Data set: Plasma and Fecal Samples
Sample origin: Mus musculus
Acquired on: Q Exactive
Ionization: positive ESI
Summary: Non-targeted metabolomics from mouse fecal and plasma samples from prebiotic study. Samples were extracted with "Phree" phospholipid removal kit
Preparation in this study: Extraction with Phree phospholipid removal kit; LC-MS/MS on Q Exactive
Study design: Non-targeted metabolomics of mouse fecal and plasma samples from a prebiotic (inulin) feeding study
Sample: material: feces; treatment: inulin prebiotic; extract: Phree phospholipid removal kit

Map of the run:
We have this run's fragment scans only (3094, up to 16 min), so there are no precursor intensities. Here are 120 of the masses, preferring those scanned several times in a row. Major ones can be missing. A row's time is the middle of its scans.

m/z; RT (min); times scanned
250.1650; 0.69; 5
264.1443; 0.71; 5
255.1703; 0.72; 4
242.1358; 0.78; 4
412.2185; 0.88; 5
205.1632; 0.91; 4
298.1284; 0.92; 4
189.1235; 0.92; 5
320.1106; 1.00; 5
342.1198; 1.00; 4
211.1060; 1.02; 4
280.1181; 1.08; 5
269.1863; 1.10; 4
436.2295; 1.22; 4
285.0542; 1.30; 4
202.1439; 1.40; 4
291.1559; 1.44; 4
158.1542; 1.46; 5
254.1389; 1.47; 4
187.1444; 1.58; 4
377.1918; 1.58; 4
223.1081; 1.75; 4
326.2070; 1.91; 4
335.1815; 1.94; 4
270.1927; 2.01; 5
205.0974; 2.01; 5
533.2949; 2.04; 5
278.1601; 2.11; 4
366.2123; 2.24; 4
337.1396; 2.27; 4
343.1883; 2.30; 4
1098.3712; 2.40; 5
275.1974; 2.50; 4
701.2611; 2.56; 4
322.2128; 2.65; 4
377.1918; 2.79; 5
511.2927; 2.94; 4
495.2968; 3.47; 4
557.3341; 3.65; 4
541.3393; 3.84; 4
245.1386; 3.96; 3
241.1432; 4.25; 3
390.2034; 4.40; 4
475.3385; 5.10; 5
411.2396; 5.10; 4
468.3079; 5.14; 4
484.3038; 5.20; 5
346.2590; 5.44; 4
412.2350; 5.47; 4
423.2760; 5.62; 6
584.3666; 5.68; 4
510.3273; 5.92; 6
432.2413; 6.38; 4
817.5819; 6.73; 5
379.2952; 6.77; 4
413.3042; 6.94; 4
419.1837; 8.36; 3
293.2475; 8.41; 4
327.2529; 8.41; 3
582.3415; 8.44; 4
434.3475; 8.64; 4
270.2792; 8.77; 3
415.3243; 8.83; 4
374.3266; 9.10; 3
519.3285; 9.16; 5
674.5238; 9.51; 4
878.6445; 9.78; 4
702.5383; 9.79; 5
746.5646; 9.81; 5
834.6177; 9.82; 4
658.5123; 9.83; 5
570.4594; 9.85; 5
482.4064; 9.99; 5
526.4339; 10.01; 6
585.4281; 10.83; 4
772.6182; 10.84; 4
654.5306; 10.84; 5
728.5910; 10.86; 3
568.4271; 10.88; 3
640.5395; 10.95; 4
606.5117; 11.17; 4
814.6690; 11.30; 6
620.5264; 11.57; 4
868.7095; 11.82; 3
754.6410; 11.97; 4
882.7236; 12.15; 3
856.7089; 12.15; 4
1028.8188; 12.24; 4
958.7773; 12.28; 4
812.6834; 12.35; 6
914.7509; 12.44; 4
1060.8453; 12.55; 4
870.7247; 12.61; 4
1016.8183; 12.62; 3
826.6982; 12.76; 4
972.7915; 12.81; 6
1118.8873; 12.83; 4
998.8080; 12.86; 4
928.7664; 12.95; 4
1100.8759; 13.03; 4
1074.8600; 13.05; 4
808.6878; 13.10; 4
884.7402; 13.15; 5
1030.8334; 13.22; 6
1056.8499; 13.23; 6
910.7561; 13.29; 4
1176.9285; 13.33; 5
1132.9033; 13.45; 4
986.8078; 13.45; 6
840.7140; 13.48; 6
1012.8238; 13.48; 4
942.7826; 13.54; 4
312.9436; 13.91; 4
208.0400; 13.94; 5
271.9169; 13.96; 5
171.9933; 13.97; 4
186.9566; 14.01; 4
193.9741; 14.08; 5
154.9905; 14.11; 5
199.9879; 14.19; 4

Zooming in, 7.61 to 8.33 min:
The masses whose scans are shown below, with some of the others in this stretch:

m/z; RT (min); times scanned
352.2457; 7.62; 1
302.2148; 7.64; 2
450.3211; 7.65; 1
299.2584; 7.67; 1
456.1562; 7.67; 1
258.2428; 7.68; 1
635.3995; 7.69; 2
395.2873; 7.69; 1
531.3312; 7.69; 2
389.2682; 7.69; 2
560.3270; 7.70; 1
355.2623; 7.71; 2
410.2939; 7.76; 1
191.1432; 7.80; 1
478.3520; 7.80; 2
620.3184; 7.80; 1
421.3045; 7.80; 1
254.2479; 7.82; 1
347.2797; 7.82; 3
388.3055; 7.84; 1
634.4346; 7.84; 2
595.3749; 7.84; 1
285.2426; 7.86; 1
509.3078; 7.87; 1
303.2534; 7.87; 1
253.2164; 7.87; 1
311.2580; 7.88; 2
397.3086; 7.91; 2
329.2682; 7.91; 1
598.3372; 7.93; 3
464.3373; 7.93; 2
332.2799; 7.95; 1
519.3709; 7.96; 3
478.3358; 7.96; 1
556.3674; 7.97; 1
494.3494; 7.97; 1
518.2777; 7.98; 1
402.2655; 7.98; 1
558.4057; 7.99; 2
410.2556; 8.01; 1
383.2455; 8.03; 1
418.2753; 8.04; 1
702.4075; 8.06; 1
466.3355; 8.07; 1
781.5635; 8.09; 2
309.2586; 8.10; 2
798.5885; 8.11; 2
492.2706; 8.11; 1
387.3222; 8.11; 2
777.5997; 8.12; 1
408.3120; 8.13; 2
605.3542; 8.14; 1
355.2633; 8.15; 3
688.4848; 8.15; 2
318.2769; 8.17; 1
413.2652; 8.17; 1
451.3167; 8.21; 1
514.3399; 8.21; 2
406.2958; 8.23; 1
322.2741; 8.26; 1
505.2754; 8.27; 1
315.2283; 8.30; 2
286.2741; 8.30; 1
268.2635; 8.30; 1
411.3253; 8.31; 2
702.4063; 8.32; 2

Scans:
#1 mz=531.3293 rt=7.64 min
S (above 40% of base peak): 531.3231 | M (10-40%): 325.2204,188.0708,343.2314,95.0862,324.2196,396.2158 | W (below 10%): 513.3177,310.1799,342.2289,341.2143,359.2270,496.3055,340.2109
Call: Small ions: 95.0862 C7H11+.

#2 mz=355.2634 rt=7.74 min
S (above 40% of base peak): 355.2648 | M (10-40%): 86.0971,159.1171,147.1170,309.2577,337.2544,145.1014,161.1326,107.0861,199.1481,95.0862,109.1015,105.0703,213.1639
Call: Mass differences fit H2O to 337.2544, CH2O2 to 309.2577. Small ions: 161.1326 C12H17+, 159.1171 C12H15+, 147.1170 C11H15+, 145.1014 C11H13+, 109.1015 C8H13+, 107.0861 C8H11+, 105.0703 C8H9+, 95.0862 C7H11+, 86.0971 C5H12N+. Possible markers: 86.0971 (leucine or isoleucine immonium).

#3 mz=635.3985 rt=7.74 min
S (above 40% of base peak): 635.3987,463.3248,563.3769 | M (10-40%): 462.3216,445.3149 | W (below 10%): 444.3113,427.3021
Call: C30H60NaO12+; most likely C30H60O12 as [M+Na]+. No structure assigned. Another ion of the same compound would help confirm this.
Peak formulas, by exact mass: 635.3987: C30H60NaO12+ precursor; 563.3769: C27H56NaO10+ loss of C3H4O2; 427.3021: C22H44NaO6+

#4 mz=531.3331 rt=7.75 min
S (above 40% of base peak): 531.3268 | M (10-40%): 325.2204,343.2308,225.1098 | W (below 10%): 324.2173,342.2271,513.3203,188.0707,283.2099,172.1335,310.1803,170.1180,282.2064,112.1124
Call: Small ions: 172.1335 C9H18NO2+, 170.1180 C9H16NO2+, 112.1124 C7H14N+.

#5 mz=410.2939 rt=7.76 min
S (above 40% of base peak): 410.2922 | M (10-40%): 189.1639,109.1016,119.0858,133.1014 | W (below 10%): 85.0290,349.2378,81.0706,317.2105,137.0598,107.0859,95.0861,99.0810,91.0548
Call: Small ions: 133.1014 C10H13+, 119.0858 C9H11+, 109.1016 C8H13+, 107.0859 C8H11+, 99.0810 C6H11O+, 95.0861 C7H11+, 91.0548 C7H7+, 85.0290 C4H5O2+, 81.0706 C6H9+. Possible markers: 91.0548 (benzyl or tropylium). Candidate ion formulas, none certain: C20H44NO5S+ 0.14.

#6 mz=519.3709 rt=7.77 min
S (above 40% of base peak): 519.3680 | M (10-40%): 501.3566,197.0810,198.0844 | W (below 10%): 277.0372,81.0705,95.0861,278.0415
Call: Small ions: 95.0861 C7H11+, 81.0705 C6H9+.

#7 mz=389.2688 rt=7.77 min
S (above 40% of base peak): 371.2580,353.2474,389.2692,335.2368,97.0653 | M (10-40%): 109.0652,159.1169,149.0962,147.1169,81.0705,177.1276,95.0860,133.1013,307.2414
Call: Tentatively 12beta-Hydroxy-3-oxochol-4-en-24-oic Acid, CC(CCC(=O)O)C1CCC2C3CCC4=CC(=O)CCC4(C)C3CC(O)C12C or a related isomer (C24H36O4, [M+H]+). Likely class: Steroids and steroid derivatives.
Structure candidates for C24H36O4 [M+H]+, most likely first: 34% 12beta-Hydroxy-3-oxochol-4-en-24-oic Acid, CC(CCC(=O)O)C1CCC2C3CCC4=CC(=O)CCC4(C)C3CC(O)C12C; 5% 6beta-Hydroxy-3-oxochol-4-en-24-oic Acid, CC(CCC(=O)O)C1CCC2C3CC(O)C4=CC(=O)CCC4(C)C3CCC12C; 61% other
Peak formulas, by exact mass: 389.2692: C24H37O4+ precursor; 371.2580: C24H35O3+ loss of H2O; 353.2474: C24H33O2+ loss of 2 H2O; 335.2368: C24H31O+ loss of 3 H2O; 307.2414: C23H31+; 177.1276: C12H17O+; 159.1169: C12H15+; 149.0962: C10H13O+; 147.1169: C11H15+; 133.1013: C10H13+; 109.0652: C7H9O+; 97.0653: C6H9O+; 95.0860: C7H11+; 81.0705: C6H9+

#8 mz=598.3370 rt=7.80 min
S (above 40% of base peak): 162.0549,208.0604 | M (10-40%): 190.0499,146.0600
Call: Candidate ion formulas, none certain: C34H48NO8+ 0.78; C27H53NO11P+ 0.11. If C34H48NO8+: fragment formulas: 208.0604 C10H10NO4+, 190.0499 C10H8NO3+, 162.0549 C9H8NO2+, 146.0600 C9H8NO+.

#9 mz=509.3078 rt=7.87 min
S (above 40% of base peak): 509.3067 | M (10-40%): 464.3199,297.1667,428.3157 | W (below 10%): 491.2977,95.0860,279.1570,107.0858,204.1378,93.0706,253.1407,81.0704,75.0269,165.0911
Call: Mass differences fit H2O to 491.2977. Small ions: 107.0858 C8H11+, 95.0860 C7H11+, 93.0706 C7H9+, 81.0704 C6H9+.

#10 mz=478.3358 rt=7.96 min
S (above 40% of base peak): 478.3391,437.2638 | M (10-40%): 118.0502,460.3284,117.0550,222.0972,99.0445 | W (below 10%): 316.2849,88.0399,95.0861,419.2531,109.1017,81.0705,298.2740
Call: Mass differences fit C6H10O5 to 316.2849. Small ions: 118.0502 C4H8NO3+, 117.0550 C5H9O3+, 109.1017 C8H13+, 99.0445 C5H7O2+, 95.0861 C7H11+, 88.0399 C3H6NO2+, 81.0705 C6H9+.

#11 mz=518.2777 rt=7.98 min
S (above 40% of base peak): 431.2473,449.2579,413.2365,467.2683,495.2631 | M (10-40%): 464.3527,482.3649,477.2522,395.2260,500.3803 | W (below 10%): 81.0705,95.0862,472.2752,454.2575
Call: Small ions: 95.0862 C7H11+, 81.0705 C6H9+. Candidate ion formulas, none certain: C25H44NO8S+ 0.42.

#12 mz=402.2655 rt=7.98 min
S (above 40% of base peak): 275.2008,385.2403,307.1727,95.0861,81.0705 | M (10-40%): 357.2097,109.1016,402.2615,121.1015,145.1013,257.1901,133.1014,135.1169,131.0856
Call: Best ion formula, uncertain: C21H40NO4S+.
Peak formulas, by exact mass: 385.2403: C21H37O4S+ loss of NH3; 357.2097: C19H33O4S+ loss of C2H7N; 307.1727: C18H27O2S+; 275.2008: C18H27O2+; 257.1901: C18H25O+; 145.1013: C11H13+; 135.1169: C10H15+; 133.1014: C10H13+; 131.0856: C10H11+; 121.1015: C9H13+; 109.1016: C8H13+; 95.0861: C7H11+; 81.0705: C6H9+

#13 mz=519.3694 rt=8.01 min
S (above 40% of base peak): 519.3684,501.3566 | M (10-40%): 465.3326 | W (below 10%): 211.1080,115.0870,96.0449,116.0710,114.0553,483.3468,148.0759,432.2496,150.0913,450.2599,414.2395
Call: Small ions: 116.0710 C5H10NO2+, 115.0870 C5H11N2O+, 114.0553 C5H8NO2+, 96.0449 C5H6NO+.

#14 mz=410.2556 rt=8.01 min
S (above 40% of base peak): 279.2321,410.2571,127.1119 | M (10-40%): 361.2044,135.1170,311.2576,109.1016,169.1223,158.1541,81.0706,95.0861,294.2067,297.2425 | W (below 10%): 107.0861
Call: Small ions: 158.1541 C9H20NO+, 135.1170 C10H15+, 127.1119 C8H15O+, 109.1016 C8H13+, 107.0861 C8H11+, 95.0861 C7H11+, 81.0706 C6H9+.

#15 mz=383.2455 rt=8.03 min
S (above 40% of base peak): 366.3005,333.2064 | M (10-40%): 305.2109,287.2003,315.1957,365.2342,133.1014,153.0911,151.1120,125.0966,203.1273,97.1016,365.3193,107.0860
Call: Small ions: 151.1120 C10H15O+, 133.1014 C10H13+, 125.0966 C8H13O+, 107.0860 C8H11+, 97.1016 C7H13+.

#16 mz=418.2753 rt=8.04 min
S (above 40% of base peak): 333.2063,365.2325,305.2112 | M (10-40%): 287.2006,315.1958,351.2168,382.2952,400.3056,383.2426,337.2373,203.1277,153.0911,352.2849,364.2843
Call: No confident match or formula.

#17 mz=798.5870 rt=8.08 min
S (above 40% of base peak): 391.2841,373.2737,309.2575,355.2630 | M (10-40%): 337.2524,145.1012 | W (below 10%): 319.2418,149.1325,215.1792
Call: Likely 12-Ketolithocholic acid, CC(CCC(=O)O)C1CCC2C3CCC4CC(O)CCC4(C)C3CC(=O)C12C or a close isomer (C24H38O4, [2M+NH4]+). Likely class: Steroids and steroid derivatives. Another ion of the same compound would help confirm this.
Peak formulas, by exact mass: 391.2841: C24H39O4+; 373.2737: C24H37O3+; 355.2630: C24H35O2+; 337.2524: C24H33O+; 319.2418: C24H31+; 309.2575: C23H33+; 215.1792: C16H23+; 149.1325: C11H17+; 145.1012: C11H13+

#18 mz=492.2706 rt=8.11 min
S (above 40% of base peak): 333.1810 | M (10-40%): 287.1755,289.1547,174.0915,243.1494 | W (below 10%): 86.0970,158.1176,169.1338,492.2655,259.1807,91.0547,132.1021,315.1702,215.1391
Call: Best ion formula, uncertain: C25H38N3O7+.
Peak formulas, by exact mass: 492.2655: C25H38N3O7+ precursor; 333.1810: C18H25N2O4+ loss of C7H13NO3; 315.1702: C18H23N2O3+ loss of C7H15NO4; 289.1547: C16H21N2O3+; 287.1755: C17H23N2O2+; 259.1807: C16H23N2O+; 243.1494: C15H19N2O+; 215.1391: C10H19N2O3+; 174.0915: C11H12NO+; 169.1338: C9H17N2O+; 158.1176: C8H16NO2+; 132.1021: C6H14NO2+; 91.0547: C7H7+; 86.0970: C5H12N+

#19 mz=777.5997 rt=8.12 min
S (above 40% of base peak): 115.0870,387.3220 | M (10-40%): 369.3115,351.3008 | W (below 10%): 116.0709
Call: Small ions: 116.0709 C5H10NO2+, 115.0870 C5H11N2O+.

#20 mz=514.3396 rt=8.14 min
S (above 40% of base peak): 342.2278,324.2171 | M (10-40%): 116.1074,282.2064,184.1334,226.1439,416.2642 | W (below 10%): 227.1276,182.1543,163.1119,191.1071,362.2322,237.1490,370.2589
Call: Small ions: 163.1119 C11H15O+, 116.1074 C6H14NO+. Candidate ion formulas, none certain: C27H48NO8+ 0.17.

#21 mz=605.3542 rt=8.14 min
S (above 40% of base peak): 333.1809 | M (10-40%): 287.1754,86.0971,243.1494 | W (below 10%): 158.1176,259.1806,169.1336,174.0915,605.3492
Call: Best ion formula, uncertain: C31H49N4O8+.
Peak formulas, by exact mass: 605.3492: C31H49N4O8+ precursor; 333.1809: C18H25N2O4+; 287.1754: C17H23N2O2+; 259.1806: C16H23N2O+; 243.1494: C15H19N2O+; 174.0915: C11H12NO+; 169.1336: C9H17N2O+; 158.1176: C8H16NO2+; 86.0971: C5H12N+

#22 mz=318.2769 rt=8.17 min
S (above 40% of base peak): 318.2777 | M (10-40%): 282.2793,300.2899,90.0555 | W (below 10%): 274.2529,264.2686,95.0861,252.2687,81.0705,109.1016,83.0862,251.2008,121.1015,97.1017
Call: Small ions: 109.1016 C8H13+, 97.1017 C7H13+, 95.0861 C7H11+, 90.0555 C3H8NO2+, 83.0862 C6H11+, 81.0705 C6H9+.

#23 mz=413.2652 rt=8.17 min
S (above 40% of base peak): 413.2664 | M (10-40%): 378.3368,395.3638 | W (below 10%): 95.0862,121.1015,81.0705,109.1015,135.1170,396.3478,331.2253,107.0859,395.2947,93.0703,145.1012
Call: Composition C24H38NaO4+; not identified further. Another ion of the same compound would help confirm this.

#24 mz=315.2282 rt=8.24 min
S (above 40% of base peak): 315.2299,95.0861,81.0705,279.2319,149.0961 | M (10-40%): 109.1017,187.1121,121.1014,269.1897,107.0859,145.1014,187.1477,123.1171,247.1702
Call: Best ion formula, uncertain: C19H32NaO2+.
Peak formulas, by exact mass: 315.2299: C19H32NaO2+ precursor; 279.2319: C18H31O2+ loss of CHNa; 187.1477: C14H19+; 149.0961: C10H13O+ loss of C9H19NaO; 145.1014: C11H13+; 123.1171: C9H15+ loss of C10H17NaO2; 121.1014: C9H13+ loss of C10H19NaO2; 109.1017: C8H13+; 107.0859: C8H11+; 95.0861: C7H11+; 81.0705: C6H9+

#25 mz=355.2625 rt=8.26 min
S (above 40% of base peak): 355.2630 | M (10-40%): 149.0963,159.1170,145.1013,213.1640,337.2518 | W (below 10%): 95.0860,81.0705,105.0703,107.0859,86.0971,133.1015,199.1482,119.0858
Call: Mass differences fit H2O to 337.2518. Small ions: 159.1170 C12H15+, 149.0963 C10H13O+, 145.1013 C11H13+, 133.1015 C10H13+, 119.0858 C9H11+, 107.0859 C8H11+, 105.0703 C8H9+, 95.0860 C7H11+, 86.0971 C5H12N+, 81.0705 C6H9+. Possible markers: 86.0971 (leucine or isoleucine immonium).

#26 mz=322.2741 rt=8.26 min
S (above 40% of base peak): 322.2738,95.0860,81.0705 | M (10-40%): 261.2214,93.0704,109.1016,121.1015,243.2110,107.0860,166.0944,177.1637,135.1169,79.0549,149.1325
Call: Tentatively the lipid NAE 18:3 (C20H35NO2, [M+H]+).
Peak formulas, by exact mass: 322.2738: C20H36NO2+ precursor; 261.2214: C18H29O+ loss of C2H7NO; 243.2110: C18H27+; 177.1637: C13H21+ loss of C7H15NO2; 149.1325: C11H17+ loss of C9H19NO2; 135.1169: C10H15+ loss of C10H21NO2; 121.1015: C9H13+; 109.1016: C8H13+; 107.0860: C8H11+; 95.0860: C7H11+; 93.0704: C7H9+; 81.0705: C6H9+; 79.0549: C6H7+

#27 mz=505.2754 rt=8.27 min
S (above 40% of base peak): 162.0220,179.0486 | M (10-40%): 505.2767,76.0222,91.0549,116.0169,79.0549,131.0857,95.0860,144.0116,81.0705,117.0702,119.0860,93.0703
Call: Small ions: 131.0857 C10H11+, 119.0860 C9H11+, 117.0702 C9H9+, 95.0860 C7H11+, 93.0703 C7H9+, 91.0549 C7H7+, 81.0705 C6H9+, 79.0549 C6H7+. Possible markers: 91.0549 (benzyl or tropylium).

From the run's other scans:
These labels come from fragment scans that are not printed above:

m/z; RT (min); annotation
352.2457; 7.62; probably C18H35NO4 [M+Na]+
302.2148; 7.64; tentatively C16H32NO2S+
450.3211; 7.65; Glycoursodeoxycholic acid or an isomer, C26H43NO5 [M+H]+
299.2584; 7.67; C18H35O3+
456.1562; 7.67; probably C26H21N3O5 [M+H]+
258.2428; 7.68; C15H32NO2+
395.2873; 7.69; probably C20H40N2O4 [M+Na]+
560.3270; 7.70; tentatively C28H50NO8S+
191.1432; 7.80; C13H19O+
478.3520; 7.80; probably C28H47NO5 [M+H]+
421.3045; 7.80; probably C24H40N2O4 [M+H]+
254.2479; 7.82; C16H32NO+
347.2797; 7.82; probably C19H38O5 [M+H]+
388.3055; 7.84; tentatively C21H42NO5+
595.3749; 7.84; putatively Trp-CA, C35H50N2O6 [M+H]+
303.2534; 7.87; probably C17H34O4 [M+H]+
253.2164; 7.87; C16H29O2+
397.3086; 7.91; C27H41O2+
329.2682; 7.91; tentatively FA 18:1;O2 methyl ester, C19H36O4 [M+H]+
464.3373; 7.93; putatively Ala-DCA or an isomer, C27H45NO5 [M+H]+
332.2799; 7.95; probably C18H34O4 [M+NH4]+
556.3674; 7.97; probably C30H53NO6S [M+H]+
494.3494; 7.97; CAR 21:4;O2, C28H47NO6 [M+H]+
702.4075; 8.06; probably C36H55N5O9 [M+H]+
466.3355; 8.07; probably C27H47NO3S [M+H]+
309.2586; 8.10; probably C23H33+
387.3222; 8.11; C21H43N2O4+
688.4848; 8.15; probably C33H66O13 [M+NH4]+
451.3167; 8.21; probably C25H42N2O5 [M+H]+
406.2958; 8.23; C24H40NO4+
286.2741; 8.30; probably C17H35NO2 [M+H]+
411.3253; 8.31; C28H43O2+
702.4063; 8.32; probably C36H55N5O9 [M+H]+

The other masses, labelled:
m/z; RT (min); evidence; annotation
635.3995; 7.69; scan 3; probably C30H60O12 [M+Na]+
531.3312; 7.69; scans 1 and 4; unassigned
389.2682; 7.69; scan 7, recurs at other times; tentatively 12beta-Hydroxy-3-oxochol-4-en-24-oic Acid or an isomer, C24H36O4 [M+H]+ (perhaps background, or a peak's tail)
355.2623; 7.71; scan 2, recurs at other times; unassigned (perhaps background, or a peak's tail)
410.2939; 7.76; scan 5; unassigned
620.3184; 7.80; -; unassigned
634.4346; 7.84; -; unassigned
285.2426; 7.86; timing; probably [M+H-H2O]+ of the molecule that gives 303.2534 (C17H34O4)
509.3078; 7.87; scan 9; unassigned
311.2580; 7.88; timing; probably [M+H-H2O]+ of the molecule that gives 329.2682 (tentatively FA 18:1;O2 methyl ester)
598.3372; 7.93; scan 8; unassigned
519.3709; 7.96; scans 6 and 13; unassigned
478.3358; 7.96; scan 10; unassigned
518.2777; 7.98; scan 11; unassigned
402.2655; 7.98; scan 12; tentatively C21H40NO4S+
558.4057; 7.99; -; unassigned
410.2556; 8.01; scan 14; unassigned
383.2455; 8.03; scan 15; unassigned
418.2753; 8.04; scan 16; unassigned
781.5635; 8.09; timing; probably [2M+H]+ of the molecule that gives 798.5885 (likely 12-Ketolithocholic acid or an isomer)
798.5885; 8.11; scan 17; likely 12-Ketolithocholic acid or an isomer, C24H38O4 [2M+NH4]+
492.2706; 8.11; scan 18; tentatively C25H38N3O7+
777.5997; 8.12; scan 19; unassigned
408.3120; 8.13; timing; probably [M+NH4]+ of the molecule that gives 798.5885 (likely 12-Ketolithocholic acid or an isomer)
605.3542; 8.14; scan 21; tentatively C31H49N4O8+
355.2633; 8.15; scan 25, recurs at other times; unassigned (perhaps background, or a peak's tail)
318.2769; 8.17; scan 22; unassigned
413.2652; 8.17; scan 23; probably C24H38NaO4+
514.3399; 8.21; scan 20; unassigned
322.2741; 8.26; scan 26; tentatively NAE 18:3, C20H35NO2 [M+H]+
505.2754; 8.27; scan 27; unassigned
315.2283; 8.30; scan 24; tentatively C19H32NaO2+
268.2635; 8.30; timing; probably [M+H-H2O]+ of the molecule that gives 286.2741 (C17H35NO2)

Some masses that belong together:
- At 7.87 min, 2 masses probably come from one molecule, C17H34O4: 303.2534 [M+H]+ and 285.2426 [M+H-H2O]+.
- At 7.91 min, 2 masses probably come from one molecule, tentatively FA 18:1;O2 methyl ester (C19H36O4): 329.2682 [M+H]+ and 311.2580 [M+H-H2O]+.
- At 8.11 min, 3 masses probably come from one molecule, likely 12-Ketolithocholic acid or an isomer (C24H38O4): 798.5885 [2M+NH4]+, 408.3120 [M+NH4]+ and 781.5635 [2M+H]+.
- At 8.30 min, 2 masses probably come from one molecule, C17H35NO2: 286.2741 [M+H]+ and 268.2635 [M+H-H2O]+.